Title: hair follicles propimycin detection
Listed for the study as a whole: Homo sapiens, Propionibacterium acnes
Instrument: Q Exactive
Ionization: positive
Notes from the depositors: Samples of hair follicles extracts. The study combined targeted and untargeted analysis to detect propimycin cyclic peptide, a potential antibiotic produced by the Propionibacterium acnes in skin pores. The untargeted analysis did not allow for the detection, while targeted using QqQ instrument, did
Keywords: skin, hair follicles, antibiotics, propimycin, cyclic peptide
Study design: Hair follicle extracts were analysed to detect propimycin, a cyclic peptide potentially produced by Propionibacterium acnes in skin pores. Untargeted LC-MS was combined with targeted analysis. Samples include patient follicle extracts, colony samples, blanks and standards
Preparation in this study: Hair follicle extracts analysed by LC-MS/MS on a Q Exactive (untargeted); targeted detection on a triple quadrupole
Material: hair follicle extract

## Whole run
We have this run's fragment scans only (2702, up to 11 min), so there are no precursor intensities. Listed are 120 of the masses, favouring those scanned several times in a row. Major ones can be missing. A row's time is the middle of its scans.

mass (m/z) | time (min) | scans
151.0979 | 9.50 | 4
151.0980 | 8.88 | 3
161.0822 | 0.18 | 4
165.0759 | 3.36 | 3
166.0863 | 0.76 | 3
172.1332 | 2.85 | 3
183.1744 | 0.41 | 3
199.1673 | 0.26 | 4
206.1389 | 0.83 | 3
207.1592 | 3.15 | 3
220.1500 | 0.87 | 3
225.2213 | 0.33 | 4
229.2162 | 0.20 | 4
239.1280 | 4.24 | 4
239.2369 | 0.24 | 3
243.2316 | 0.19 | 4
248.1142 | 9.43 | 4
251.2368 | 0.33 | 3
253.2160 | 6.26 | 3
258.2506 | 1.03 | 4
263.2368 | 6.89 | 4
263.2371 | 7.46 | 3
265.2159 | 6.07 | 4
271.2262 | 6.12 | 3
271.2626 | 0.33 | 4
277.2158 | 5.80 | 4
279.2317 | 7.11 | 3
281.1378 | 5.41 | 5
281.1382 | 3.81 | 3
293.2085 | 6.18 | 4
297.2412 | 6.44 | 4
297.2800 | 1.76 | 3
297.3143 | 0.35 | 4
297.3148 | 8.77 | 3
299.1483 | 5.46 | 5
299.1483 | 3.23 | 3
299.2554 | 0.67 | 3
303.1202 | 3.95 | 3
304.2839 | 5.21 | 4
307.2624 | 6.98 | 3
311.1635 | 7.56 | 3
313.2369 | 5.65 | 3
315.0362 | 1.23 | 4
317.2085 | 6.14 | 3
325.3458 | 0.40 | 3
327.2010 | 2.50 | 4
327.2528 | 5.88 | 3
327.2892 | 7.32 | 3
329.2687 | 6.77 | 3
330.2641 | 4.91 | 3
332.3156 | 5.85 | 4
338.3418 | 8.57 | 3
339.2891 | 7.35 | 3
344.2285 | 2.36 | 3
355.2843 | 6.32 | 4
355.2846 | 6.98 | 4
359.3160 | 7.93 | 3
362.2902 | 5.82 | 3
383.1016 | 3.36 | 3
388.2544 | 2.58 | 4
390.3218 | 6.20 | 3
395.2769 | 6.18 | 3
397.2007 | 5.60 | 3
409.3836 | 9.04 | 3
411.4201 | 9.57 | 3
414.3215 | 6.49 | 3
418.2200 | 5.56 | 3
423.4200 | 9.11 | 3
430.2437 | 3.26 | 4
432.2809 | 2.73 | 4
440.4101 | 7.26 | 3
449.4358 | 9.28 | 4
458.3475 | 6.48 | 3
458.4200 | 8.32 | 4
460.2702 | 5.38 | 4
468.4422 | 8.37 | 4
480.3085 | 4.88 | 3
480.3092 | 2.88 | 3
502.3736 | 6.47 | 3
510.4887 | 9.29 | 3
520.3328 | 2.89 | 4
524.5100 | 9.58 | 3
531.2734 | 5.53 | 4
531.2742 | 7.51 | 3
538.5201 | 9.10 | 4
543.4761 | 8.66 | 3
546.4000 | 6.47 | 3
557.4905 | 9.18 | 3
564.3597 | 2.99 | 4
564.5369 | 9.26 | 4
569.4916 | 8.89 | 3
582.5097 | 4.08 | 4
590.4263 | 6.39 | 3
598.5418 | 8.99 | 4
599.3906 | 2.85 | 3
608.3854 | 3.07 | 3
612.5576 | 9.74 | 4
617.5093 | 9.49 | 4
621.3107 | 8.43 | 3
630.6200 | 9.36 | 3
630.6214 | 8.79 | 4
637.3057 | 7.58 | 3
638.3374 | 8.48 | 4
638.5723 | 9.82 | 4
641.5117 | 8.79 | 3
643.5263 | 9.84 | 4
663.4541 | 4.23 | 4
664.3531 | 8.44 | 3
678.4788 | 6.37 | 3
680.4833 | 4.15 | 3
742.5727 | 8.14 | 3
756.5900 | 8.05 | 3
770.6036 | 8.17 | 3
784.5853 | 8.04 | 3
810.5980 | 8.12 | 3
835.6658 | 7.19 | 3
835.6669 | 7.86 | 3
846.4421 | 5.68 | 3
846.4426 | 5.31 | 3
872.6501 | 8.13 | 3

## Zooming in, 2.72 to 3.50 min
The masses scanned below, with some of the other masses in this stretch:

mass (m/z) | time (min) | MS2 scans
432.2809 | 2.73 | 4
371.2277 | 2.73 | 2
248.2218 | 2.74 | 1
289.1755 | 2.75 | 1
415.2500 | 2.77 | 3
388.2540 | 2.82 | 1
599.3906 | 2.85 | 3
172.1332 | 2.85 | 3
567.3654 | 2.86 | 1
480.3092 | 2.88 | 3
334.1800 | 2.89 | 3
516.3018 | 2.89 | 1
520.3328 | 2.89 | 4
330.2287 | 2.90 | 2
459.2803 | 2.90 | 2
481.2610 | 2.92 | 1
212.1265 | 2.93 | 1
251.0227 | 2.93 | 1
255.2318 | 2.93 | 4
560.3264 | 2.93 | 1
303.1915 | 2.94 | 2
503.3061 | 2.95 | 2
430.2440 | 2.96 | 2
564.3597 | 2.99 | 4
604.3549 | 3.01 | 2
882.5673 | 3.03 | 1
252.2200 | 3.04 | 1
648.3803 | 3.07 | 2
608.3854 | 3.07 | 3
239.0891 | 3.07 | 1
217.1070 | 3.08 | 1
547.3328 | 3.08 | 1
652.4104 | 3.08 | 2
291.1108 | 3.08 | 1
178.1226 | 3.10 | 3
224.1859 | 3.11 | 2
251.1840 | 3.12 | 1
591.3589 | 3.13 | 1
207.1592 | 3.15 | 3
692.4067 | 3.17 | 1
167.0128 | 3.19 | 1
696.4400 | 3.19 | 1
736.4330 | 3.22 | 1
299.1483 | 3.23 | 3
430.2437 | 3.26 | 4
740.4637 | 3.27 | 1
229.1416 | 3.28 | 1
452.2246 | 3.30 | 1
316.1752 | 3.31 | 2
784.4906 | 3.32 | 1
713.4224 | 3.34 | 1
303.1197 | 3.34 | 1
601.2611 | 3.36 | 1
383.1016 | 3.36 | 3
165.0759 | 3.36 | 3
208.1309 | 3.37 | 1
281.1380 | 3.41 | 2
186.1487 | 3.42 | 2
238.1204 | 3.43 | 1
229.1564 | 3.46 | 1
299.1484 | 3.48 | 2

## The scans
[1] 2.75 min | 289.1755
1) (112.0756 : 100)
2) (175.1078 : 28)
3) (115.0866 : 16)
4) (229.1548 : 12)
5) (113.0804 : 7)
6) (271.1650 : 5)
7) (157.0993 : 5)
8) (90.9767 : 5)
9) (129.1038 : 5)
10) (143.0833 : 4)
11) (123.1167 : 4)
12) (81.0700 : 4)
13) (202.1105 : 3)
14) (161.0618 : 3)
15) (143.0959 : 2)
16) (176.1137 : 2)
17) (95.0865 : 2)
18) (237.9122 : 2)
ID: C13H25N2O5+; most likely C13H24N2O5 as [M+H]+. No structure assigned. (p = 0.72).
Peak assignments: m/z 112.0756 C6H10NO+; m/z 115.0866 C5H11N2O+; m/z 175.1078 C7H15N2O3+; m/z 229.1548 C11H21N2O3+ (C2H4O2 lost); m/z 271.1650 C13H23N2O4+ (H2O lost)

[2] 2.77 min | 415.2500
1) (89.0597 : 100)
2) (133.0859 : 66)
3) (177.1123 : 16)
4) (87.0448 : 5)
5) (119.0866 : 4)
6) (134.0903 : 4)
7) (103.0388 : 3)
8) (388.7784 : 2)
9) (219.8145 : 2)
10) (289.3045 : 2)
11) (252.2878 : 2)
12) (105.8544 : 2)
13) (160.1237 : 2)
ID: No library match. Tentative formulas, best first: C25H35O5+ 0.15; C22H39O5S+ 0.11. Fragments with one fitting formula: 89.0597 C4H9O2+, 87.0448 C4H7O2+. Often a marker: 89.0597 (polyethylene glycol unit); isomers are possible.

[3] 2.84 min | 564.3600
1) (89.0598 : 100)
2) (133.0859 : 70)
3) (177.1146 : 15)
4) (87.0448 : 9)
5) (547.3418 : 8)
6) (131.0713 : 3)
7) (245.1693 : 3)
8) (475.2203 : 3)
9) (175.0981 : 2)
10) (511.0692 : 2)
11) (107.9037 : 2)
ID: [M+NH4]+, C24H50O13, OCCOCCOCCOCCOCCOCCOCCOCCOCCOCCOCCOCCO, dodecaethylene glycol [level 2].
Peak assignments: m/z 87.0448 C4H7O2+; m/z 89.0598 C4H9O2+; m/z 133.0859 C6H13O3+; m/z 177.1146 C11H15NO+•

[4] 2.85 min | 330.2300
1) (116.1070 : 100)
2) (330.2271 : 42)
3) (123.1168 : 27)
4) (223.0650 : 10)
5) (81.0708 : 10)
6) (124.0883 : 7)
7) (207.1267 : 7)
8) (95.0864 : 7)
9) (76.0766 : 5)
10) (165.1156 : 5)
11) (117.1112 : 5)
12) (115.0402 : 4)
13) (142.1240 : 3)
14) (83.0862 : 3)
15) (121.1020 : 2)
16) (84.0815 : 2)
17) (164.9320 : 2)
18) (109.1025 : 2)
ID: C17H32NO5+; most likely C17H31NO5 as [M+H]+. No structure assigned. (p = 0.93).
Possible structures for C17H31NO5 [M+H]+ (probability): COCCN1C(C)(C)CC(OC(=O)CCCC(=O)O)CC1(C)C (in silico): 0.09; COCCN1C(C)(C)CC(OC(=O)CCC(=O)OC)CC1(C)C (in silico): 0.06; none of these: 0.85
Peak assignments: m/z 76.0766 C3H10NO+; m/z 81.0708 C6H9+; m/z 95.0864 C7H11+; m/z 116.1070 C6H14NO+; m/z 330.2271 C17H32NO5+ precursor

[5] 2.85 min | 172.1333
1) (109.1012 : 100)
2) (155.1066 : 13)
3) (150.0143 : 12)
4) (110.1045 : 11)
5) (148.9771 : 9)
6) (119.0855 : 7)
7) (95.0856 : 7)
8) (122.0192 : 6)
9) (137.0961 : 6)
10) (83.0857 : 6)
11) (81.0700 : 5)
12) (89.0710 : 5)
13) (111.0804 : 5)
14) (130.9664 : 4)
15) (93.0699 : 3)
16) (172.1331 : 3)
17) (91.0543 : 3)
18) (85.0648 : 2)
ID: C9H18NO2+; most likely C9H14O2 as [M+NH4]+. No structure assigned. (p = 0.95).
Peak assignments: m/z 81.0700 C6H9+ (C3H9NO2 lost); m/z 83.0857 C6H11+ (C3H7NO2 lost); m/z 95.0856 C7H11+ (C2H7NO2 lost); m/z 109.1012 C8H13+ (CH5NO2 lost); m/z 111.0804 C7H11O+ (C2H7NO lost); m/z 119.0855 C9H11+ (2 H2O + NH3 lost); m/z 137.0961 C9H13O+ (H2O + NH3 lost); m/z 155.1066 C9H15O2+ (NH3 lost); m/z 172.1331 C9H18NO2+ precursor

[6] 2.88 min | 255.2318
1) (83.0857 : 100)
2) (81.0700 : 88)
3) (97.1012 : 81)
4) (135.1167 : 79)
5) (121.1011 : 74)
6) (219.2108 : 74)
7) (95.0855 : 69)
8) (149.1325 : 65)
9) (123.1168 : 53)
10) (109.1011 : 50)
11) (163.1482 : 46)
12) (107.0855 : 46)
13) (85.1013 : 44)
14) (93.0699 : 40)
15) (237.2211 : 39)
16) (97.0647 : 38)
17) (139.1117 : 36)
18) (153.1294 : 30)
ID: Composition C16H31O2+; not identified further. (p = 1.00).
Peak assignments: m/z 81.0700 C6H9+; m/z 83.0857 C6H11+; m/z 85.1013 C6H13+; m/z 93.0699 C7H9+; m/z 95.0855 C7H11+; m/z 97.0647 C6H9O+; m/z 97.1012 C7H13+; m/z 107.0855 C8H11+; m/z 109.1011 C8H13+; m/z 139.1117 C9H15O+; m/z 219.2108 C16H27+ (2 H2O lost); m/z 237.2211 C16H29O+ (H2O lost)

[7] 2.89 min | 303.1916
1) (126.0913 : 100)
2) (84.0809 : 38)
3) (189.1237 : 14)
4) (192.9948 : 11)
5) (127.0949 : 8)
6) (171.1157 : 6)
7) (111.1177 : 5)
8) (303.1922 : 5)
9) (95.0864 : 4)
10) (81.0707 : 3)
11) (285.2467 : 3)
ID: C14H27N2O5+; most likely C14H26N2O5 as [M+H]+. No structure assigned. (p = 0.93).
Possible structures for C14H26N2O5 [M+H]+ (probability): CC(=O)NCCCCC(NC(=O)CCCCCO)C(=O)O (in silico): 0.14; none of these: 0.86
Peak assignments: m/z 84.0809 C5H10N+; m/z 95.0864 C7H11+; m/z 111.1177 C8H15+; m/z 126.0913 C7H12NO+; m/z 189.1237 C8H17N2O3+; m/z 303.1922 C14H27N2O5+ precursor

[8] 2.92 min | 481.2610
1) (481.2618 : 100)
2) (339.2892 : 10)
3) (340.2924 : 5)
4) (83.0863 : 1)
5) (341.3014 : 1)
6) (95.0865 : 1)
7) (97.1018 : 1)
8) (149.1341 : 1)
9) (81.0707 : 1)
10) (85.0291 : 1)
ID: Composition C20H42NaO11+; not identified further. Another ion of the same compound would help confirm this.

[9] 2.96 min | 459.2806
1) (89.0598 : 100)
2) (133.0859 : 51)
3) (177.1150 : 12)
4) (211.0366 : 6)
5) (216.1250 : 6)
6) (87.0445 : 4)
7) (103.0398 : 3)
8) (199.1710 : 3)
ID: Best structure, with high confidence: decaethylene glycol, OCCOCCOCCOCCOCCOCCOCCOCCOCCOCCO (C20H42O11, [M+H]+). (p = 0.91).
Possible structures for C20H42O11 [M+H]+ (probability): decaethylene glycol, OCCOCCOCCOCCOCCOCCOCCOCCOCCOCCO: 0.91; none of these: 0.09
Peak assignments: m/z 87.0445 C4H7O2+; m/z 89.0598 C4H9O2+; m/z 133.0859 C6H13O3+

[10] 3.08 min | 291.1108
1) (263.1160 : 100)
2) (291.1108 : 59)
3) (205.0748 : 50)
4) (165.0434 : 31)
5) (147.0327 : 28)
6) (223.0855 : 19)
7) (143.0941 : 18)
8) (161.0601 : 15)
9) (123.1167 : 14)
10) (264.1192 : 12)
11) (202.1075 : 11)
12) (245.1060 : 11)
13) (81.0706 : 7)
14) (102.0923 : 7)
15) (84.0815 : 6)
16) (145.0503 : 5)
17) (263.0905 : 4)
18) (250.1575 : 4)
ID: Likely calcium adduct ion: CaC11H23O6+. (p = 0.83)

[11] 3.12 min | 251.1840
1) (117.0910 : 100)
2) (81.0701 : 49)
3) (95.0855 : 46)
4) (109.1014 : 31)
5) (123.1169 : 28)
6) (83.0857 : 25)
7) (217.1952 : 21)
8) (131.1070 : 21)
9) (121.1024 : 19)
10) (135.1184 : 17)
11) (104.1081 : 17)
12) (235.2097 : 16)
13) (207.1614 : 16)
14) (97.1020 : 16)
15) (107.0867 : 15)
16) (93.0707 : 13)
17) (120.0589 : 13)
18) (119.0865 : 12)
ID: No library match. No confident formula. Fragments with one fitting formula: 131.1070 C7H15O2+, 109.1014 C8H13+, 97.1020 C7H13+, 95.0855 C7H11+, 93.0707 C7H9+, 83.0857 C6H11+, 81.0701 C6H9+.

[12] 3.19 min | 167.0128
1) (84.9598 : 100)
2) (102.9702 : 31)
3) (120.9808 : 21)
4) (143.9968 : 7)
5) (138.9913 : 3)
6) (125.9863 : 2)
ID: Reads as inorganic or metal-containing ion. (p = 0.80)

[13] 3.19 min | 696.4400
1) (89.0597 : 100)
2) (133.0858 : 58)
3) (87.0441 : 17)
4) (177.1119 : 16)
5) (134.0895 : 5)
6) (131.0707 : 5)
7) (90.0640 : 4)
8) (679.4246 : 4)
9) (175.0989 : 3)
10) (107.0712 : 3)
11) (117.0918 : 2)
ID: [M+NH4]+ of C30H62O16, probably HO-PEG15-OH, OCCOCCOCCOCCOCCOCCOCCOCCOCCOCCOCCOCCOCCOCCOCCO. (p = 0.89).
Possible structures for C30H62O16 [M+NH4]+ (probability): HO-PEG15-OH, OCCOCCOCCOCCOCCOCCOCCOCCOCCOCCOCCOCCOCCOCCOCCO: 0.89; none of these: 0.11
Peak assignments: m/z 87.0441 C4H7O2+; m/z 89.0597 C4H9O2+; m/z 131.0707 C6H11O3+; m/z 133.0858 C6H13O3+; m/z 177.1119 C8H17O4+

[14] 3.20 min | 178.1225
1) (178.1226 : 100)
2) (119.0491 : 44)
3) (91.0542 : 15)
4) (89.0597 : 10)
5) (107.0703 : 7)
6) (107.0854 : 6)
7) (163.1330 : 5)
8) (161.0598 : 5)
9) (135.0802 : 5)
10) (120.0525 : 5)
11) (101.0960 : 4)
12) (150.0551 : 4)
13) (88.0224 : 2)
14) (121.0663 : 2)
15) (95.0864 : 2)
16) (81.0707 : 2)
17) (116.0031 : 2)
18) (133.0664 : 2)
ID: Composition C11H16NO+; not identified further. This scan alone may not settle the call. (p = 0.93).
Peak assignments: m/z 81.0707 C6H9+ (C5H7NO lost); m/z 91.0542 C7H7+ (C4H9NO lost); m/z 95.0864 C7H11+ (C4H5NO lost); m/z 101.0960 C6H13O+ (C5H3N lost); m/z 107.0854 C8H11+ (C3H5NO lost); m/z 119.0491 C8H7O+ (C3H9N lost); m/z 135.0802 C9H11O+ (C2H5N lost); m/z 178.1226 C11H16NO+ precursor

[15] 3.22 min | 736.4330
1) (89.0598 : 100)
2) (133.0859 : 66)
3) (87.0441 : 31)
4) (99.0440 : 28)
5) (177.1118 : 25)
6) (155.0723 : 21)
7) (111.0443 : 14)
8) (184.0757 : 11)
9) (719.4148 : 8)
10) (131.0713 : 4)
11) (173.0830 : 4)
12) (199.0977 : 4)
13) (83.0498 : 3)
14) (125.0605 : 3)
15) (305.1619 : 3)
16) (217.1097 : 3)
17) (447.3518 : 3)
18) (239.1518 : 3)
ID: Tentative composition C32H66NO17+. (p = 0.88).
Peak assignments: m/z 87.0441 C4H7O2+; m/z 89.0598 C4H9O2+; m/z 99.0440 C5H7O2+; m/z 111.0443 C6H7O2+; m/z 133.0859 C6H13O3+; m/z 155.0723 C11H9N+•; m/z 177.1118 C8H17O4+; m/z 184.0757 C12H10NO+

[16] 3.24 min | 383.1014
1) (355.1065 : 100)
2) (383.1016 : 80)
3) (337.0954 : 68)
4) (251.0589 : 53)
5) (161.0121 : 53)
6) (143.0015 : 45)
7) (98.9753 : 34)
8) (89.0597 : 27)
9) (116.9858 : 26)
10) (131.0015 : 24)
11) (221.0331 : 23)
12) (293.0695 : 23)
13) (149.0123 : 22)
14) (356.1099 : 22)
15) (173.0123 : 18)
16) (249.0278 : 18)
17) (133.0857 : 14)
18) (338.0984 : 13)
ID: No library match. Tentative formulas, best first: C15H19N4O6S+ 0.43; C17H20ClN2O6+ 0.11. Mass differences fit CO to 355.1065, CH2O2 to 337.0954, C5H8O4 to 251.0589. Fragments with one fitting formula: 89.0597 C4H9O2+. Often a marker: 89.0597 (polyethylene glycol unit); isomers are possible.

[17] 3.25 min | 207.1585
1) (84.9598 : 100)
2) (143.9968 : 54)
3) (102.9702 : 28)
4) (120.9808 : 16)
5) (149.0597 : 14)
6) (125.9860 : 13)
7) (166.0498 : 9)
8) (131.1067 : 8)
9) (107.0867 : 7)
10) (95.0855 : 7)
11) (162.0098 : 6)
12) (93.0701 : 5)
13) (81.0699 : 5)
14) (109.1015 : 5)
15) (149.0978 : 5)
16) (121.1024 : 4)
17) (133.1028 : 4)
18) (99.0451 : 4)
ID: Composition C10H23O4+; not identified further. This scan alone may not settle the call. Much of the strong signal is not assigned to this ion.

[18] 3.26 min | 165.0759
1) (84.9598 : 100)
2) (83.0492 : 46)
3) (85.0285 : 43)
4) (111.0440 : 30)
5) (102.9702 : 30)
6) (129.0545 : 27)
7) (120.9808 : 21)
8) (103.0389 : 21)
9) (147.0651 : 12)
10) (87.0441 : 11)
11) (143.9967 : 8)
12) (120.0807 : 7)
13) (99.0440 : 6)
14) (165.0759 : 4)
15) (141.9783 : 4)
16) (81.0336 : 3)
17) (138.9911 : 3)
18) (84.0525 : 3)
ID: C6H13O5+; most likely C6H12O5 as [M+H]+. No structure assigned. (p = 0.84).
Possible structures for C6H12O5 [M+H]+ (probability): Rhamnose, CC(O)C(O)C(O)C(O)C=O: 0.11; 2-deoxyglucose, O=CCC(O)C(O)C(O)CO: 0.08; 2,4,5,6-tetrahydroxyhexanal, O=CC(O)CC(O)C(O)CO: 0.05; Arabino-2-deoxyhexose, OCC1OC(O)CC(O)C1O: 0.03; none of these: 0.73
Peak assignments: m/z 83.0492 C5H7O+; m/z 85.0285 C4H5O2+; m/z 87.0441 C4H7O2+ (C2H6O3 lost); m/z 99.0440 C5H7O2+; m/z 103.0389 C4H7O3+ (C2H6O2 lost); m/z 111.0440 C6H7O2+ (3 H2O lost); m/z 129.0545 C6H9O3+ (2 H2O lost); m/z 147.0651 C6H11O4+ (H2O lost); m/z 165.0759 C6H13O5+ precursor

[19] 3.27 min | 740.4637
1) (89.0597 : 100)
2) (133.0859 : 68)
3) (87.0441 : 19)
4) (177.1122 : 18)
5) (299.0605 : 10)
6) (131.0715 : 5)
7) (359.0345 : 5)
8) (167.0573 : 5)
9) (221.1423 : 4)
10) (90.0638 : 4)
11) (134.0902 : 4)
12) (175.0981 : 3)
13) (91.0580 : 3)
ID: [M+NH4]+ of C32H66O17, probably HO-PEG16-OH, OCCOCCOCCOCCOCCOCCOCCOCCOCCOCCOCCOCCOCCOCCOCCOCCO. (p = 0.83).
Possible structures for C32H66O17 [M+NH4]+ (probability): HO-PEG16-OH, OCCOCCOCCOCCOCCOCCOCCOCCOCCOCCOCCOCCOCCOCCOCCOCCO: 0.83; none of these: 0.17
Peak assignments: m/z 87.0441 C4H7O2+; m/z 89.0597 C4H9O2+; m/z 133.0859 C6H13O3+; m/z 177.1122 C8H17O4+; m/z 299.0605 C9H15O11+

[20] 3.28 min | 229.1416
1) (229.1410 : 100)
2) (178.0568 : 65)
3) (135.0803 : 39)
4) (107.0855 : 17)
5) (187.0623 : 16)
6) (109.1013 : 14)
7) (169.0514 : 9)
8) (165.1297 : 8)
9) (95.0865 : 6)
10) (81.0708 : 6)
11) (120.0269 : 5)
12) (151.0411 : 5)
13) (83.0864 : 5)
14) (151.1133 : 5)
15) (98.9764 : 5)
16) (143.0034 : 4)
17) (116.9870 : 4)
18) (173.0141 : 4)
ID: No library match. No confident formula. Fragments with one fitting formula: 109.1013 C8H13+, 107.0855 C8H11+.

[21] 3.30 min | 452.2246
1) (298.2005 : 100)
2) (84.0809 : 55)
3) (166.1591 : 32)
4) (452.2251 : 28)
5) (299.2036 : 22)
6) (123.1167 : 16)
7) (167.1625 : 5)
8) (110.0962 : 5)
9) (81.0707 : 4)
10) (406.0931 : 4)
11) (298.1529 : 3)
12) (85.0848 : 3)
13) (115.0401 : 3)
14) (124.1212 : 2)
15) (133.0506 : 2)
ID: Tentatively COC(=O)CCC(=O)OCCN1C(C)(C)CC(OC(=O)CCC(=O)OC)CC1(C)C (C21H35NO8, [M+Na]+). (p = 0.52).
Possible structures for C21H35NO8 [M+Na]+ (probability): COC(=O)CCC(=O)OCCN1C(C)(C)CC(OC(=O)CCC(=O)OC)CC1(C)C: 0.52; none of these: 0.48
Peak assignments: m/z 84.0809 C5H10N+; m/z 110.0962 C7H12N+; m/z 166.1591 C11H20N+; m/z 452.2251 C21H35NNaO8+ precursor

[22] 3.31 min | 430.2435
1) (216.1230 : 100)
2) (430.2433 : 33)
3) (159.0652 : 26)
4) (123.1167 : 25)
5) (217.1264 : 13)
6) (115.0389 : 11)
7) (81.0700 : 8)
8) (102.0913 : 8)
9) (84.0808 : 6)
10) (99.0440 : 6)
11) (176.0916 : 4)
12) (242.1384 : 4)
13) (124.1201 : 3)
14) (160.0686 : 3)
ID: Elutes with scan 21, and the two masses fit one molecule, C21H35NO8, as [M+Na]+ there and [M+H]+ here. [M+H]+ of C21H35NO8, probably COC(=O)CCC(=O)OCCN1C(C)(C)CC(OC(=O)CCC(=O)OC)CC1(C)C. (p = 0.78).
Possible structures for C21H35NO8 [M+H]+ (probability): COC(=O)CCC(=O)OCCN1C(C)(C)CC(OC(=O)CCC(=O)OC)CC1(C)C: 0.78; none of these: 0.22
Peak assignments: m/z 81.0700 C6H9+; m/z 84.0808 C5H10N+ tetrahydropyridinium (piperidine type); m/z 99.0440 C5H7O2+; m/z 102.0913 C5H12NO+; m/z 115.0389 C5H7O3+; m/z 159.0652 C7H11O4+; m/z 216.1230 C10H18NO4+; m/z 430.2433 C21H36NO8+ precursor

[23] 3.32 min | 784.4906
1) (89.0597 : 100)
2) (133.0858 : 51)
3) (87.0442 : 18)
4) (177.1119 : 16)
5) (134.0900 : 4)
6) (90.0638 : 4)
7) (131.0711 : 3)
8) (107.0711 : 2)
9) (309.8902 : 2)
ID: [M+NH4]+ of C34H70O18, probably HO-PEG17-OH, OCCOCCOCCOCCOCCOCCOCCOCCOCCOCCOCCOCCOCCOCCOCCOCCOCCO. (p = 0.87).
Possible structures for C34H70O18 [M+NH4]+ (probability): HO-PEG17-OH, OCCOCCOCCOCCOCCOCCOCCOCCOCCOCCOCCOCCOCCOCCOCCOCCOCCO: 0.87; none of these: 0.13
Peak assignments: m/z 87.0442 C4H7O2+; m/z 89.0597 C4H9O2+; m/z 133.0858 C6H13O3+; m/z 177.1119 C8H17O4+

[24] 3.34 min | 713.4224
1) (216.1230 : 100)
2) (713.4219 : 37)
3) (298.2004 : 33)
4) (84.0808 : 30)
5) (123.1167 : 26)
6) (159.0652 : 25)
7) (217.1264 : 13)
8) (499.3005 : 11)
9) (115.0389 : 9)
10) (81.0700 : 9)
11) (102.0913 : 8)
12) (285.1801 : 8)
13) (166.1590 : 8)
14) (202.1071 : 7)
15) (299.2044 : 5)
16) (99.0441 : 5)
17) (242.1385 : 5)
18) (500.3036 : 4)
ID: Tentative composition C36H61N2O12+. (p = 0.67).
Peak assignments: m/z 81.0700 C6H9+; m/z 84.0808 C5H10N+; m/z 99.0441 C5H7O2+; m/z 102.0913 C5H12NO+; m/z 115.0389 C5H7O3+; m/z 159.0652 C7H11O4+; m/z 166.1590 C11H20N+; m/z 202.1071 C9H16NO4+; m/z 216.1230 C10H18NO4+; m/z 242.1385 C12H20NO4+; m/z 285.1801 C14H25N2O4+; m/z 298.2004 C16H28NO4+; m/z 499.3005 C25H43N2O8+; m/z 713.4219 C36H61N2O12+ precursor

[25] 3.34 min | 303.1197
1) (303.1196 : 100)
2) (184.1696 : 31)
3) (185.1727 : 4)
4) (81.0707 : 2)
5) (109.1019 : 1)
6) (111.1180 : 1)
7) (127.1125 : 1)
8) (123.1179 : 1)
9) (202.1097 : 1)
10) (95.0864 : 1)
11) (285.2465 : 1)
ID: Composition C15H20NaO5+; not identified further. Another ion of the same compound would help confirm this.

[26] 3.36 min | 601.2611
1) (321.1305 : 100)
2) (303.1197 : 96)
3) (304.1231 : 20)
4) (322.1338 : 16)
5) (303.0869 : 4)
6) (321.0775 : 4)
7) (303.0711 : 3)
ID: C30H42NaO11+; most likely C30H42O11 as [M+Na]+. No structure assigned. (p = 0.85).
Possible structures for C30H42O11 [M+Na]+ (probability): Divirensol C, CC(C)C1CCC(O)(COC(=O)C(=CC2C(C(C)C)CCC3(O)COC(=O)C23)CO)C2C(=O)OCC(C(=O)O)=CC12: 0.08; Divirensol A, CC(C)C1CCC2=C(C(=O)OC2)C1C=C(CO)C(=O)OCC1(O)CCC(C(C)C)C(C=C(CO)C(=O)O)C1C(=O)O: 0.03; none of these: 0.89
Peak assignments: m/z 303.0869 C16H15O6+; m/z 303.1197 C15H20NaO5+; m/z 321.1305 C15H22NaO6+

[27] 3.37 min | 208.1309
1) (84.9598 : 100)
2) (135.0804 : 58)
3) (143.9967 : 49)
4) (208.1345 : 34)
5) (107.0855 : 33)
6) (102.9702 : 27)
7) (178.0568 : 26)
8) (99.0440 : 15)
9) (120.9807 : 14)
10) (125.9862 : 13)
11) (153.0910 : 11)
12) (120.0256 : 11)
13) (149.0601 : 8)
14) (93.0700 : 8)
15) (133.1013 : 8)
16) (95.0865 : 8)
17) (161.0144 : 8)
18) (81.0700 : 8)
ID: Composition C10H19NNaO2+; not identified further. Another ion of the same compound would help confirm this. Much of the strong signal is not assigned to this ion.

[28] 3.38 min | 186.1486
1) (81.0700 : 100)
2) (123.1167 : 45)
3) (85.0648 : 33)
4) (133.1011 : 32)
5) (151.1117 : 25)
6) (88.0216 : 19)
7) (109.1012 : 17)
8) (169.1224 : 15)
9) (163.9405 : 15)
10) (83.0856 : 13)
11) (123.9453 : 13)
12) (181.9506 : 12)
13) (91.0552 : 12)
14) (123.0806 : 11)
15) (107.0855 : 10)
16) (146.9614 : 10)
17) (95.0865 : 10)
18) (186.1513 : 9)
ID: Composition C10H20NO2+; not identified further. (p = 1.00).
Peak assignments: m/z 81.0700 C6H9+; m/z 83.0856 C6H11+; m/z 85.0648 C5H9O+; m/z 91.0552 C7H7+; m/z 95.0865 C7H11+ (C3H9NO2 lost); m/z 107.0855 C8H11+; m/z 109.1012 C8H13+ (C2H7NO2 lost); m/z 123.0806 C8H11O+; m/z 133.1011 C10H13+ (2 H2O + NH3 lost); m/z 151.1117 C10H15O+ (H2O + NH3 lost); m/z 169.1224 C10H17O2+ (NH3 lost)

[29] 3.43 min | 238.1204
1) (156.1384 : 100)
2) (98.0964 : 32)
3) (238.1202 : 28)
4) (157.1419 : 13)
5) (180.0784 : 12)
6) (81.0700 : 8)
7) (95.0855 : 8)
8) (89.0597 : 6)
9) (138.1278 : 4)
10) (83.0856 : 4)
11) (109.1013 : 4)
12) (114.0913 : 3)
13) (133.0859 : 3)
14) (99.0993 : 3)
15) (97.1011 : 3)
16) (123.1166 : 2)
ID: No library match. Tentative formulas, best first: C9H21NO4P+ 0.21. Fragments with one fitting formula: 98.0964 C6H12N+, 95.0855 C7H11+, 89.0597 C4H9O2+, 81.0700 C6H9+.

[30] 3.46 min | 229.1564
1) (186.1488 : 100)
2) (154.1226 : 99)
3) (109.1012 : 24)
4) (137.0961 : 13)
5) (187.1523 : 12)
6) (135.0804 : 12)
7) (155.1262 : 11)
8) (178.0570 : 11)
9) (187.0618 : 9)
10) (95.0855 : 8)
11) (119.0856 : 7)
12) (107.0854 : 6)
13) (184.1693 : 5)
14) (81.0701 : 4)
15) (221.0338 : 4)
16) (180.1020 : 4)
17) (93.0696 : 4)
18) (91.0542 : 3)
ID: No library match. No confident formula. Fragments with one fitting formula: 119.0856 C9H11+, 109.1012 C8H13+, 107.0854 C8H11+, 95.0855 C7H11+.

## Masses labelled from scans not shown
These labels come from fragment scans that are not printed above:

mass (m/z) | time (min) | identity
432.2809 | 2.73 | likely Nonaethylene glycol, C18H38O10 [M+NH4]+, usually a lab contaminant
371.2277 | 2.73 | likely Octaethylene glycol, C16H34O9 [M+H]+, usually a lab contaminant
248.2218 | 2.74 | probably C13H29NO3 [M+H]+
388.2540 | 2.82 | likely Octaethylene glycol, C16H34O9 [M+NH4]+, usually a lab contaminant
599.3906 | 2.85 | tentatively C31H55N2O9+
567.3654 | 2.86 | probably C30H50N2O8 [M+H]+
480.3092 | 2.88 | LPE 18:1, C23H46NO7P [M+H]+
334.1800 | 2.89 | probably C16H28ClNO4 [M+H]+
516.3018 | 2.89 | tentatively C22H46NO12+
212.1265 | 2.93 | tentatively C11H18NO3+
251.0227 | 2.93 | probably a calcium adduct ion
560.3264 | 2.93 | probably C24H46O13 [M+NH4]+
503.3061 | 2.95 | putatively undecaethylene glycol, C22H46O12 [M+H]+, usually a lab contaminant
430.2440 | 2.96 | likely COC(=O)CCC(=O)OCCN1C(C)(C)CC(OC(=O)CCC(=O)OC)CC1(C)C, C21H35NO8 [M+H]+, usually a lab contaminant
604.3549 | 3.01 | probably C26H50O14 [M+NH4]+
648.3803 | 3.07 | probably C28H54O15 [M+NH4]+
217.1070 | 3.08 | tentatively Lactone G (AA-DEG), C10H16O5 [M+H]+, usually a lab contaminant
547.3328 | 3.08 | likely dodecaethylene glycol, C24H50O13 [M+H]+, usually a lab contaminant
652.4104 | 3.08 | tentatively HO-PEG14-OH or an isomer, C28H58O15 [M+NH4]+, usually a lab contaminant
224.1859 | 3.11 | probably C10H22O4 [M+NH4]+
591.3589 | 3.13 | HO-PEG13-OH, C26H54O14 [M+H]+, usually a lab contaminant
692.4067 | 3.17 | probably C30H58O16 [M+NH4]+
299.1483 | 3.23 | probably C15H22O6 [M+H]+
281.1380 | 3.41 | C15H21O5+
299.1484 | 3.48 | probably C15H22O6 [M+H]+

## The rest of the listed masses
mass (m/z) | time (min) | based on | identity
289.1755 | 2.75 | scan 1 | probably C13H24N2O5 [M+H]+
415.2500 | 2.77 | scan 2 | unknown
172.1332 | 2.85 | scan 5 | probably C9H14O2 [M+NH4]+
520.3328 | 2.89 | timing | probably [M+NH4]+ of the molecule that gives 503.3061 (putatively undecaethylene glycol), usually a lab contaminant
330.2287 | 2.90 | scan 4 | probably C17H31NO5 [M+H]+
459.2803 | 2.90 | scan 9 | decaethylene glycol, C20H42O11 [M+H]+, usually a lab contaminant
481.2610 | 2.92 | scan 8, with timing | probably [M+Na]+ of the molecule that gives 459.2803 (decaethylene glycol), usually a lab contaminant
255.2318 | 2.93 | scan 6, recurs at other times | C16H31O2+ (perhaps background, or a peak's tail)
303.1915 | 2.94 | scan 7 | probably C14H26N2O5 [M+H]+
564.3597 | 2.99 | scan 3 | putatively dodecaethylene glycol, C24H50O13 [M+NH4]+, usually a lab contaminant
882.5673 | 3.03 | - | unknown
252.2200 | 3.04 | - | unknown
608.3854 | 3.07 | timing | probably [M+NH4]+ of the molecule that gives 591.3589 (HO-PEG13-OH), usually a lab contaminant
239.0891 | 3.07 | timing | probably [M+Na]+ of the molecule that gives 217.1070 (tentatively Lactone G (AA-DEG)), usually a lab contaminant
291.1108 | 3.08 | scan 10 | probably a calcium adduct ion
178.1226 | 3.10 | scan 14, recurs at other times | probably C11H16NO+ (perhaps background, or a peak's tail)
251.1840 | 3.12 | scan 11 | unknown
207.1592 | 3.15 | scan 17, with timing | probably [M+H]+ of the molecule that gives 224.1859 (C10H22O4)
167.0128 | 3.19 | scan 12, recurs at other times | probably an inorganic or metal-containing ion (perhaps background, or a peak's tail)
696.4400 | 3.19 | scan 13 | likely HO-PEG15-OH, C30H62O16 [M+NH4]+, usually a lab contaminant
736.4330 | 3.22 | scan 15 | tentatively C32H66NO17+
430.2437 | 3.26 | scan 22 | likely COC(=O)CCC(=O)OCCN1C(C)(C)CC(OC(=O)CCC(=O)OC)CC1(C)C, C21H35NO8 [M+H]+, usually a lab contaminant
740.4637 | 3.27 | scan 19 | likely HO-PEG16-OH, C32H66O17 [M+NH4]+, usually a lab contaminant
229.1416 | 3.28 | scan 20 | unknown
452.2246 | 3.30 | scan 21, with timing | probably [M+Na]+ of the molecule that gives 430.2437 (C21H35NO8), usually a lab contaminant
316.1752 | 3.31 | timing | probably [M+NH4]+ of the molecule that gives 299.1483 (C15H22O6)
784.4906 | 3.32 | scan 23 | likely HO-PEG17-OH, C34H70O18 [M+NH4]+, usually a lab contaminant
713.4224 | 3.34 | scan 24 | tentatively C36H61N2O12+
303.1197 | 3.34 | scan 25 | probably C15H20NaO5+
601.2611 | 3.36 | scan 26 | probably C30H42O11 [M+Na]+
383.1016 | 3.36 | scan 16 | unknown
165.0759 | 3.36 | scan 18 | probably C6H12O5 [M+H]+
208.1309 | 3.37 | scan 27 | probably C10H19NNaO2+ (the spectrum may be mixed)
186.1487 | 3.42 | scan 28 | C10H20NO2+
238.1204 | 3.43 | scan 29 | unknown
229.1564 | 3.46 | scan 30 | unknown

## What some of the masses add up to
- At 2.90 min, 2 masses probably come from one molecule, decaethylene glycol (C20H42O11), usually a lab contaminant: 459.2803 [M+H]+ and 481.2610 [M+Na]+.
- At 2.95 min, 2 masses probably come from one molecule, putatively undecaethylene glycol (C22H46O12), usually a lab contaminant: 503.3061 [M+H]+ and 520.3328 [M+NH4]+.
- At 3.08 min, 2 masses probably come from one molecule, tentatively Lactone G (AA-DEG) (C10H16O5), usually a lab contaminant: 217.1070 [M+H]+ and 239.0891 [M+Na]+.
- At 3.11 min, 2 masses probably come from one molecule, C10H22O4: 224.1859 [M+NH4]+ and 207.1592 [M+H]+.
- At 3.13 min, 2 masses probably come from one molecule, HO-PEG13-OH (C26H54O14), usually a lab contaminant: 591.3589 [M+H]+ and 608.3854 [M+NH4]+.
- At 3.23 min, 2 masses probably come from one molecule, C15H22O6: 299.1483 [M+H]+ and 316.1752 [M+NH4]+.
- At 3.26 min, 2 masses probably come from one molecule, likely COC(=O)CCC(=O)OCCN1C(C)(C)CC(OC(=O)CCC(=O)OC)CC1(C)C (C21H35NO8), usually a lab contaminant: 430.2437 [M+H]+ and 452.2246 [M+Na]+.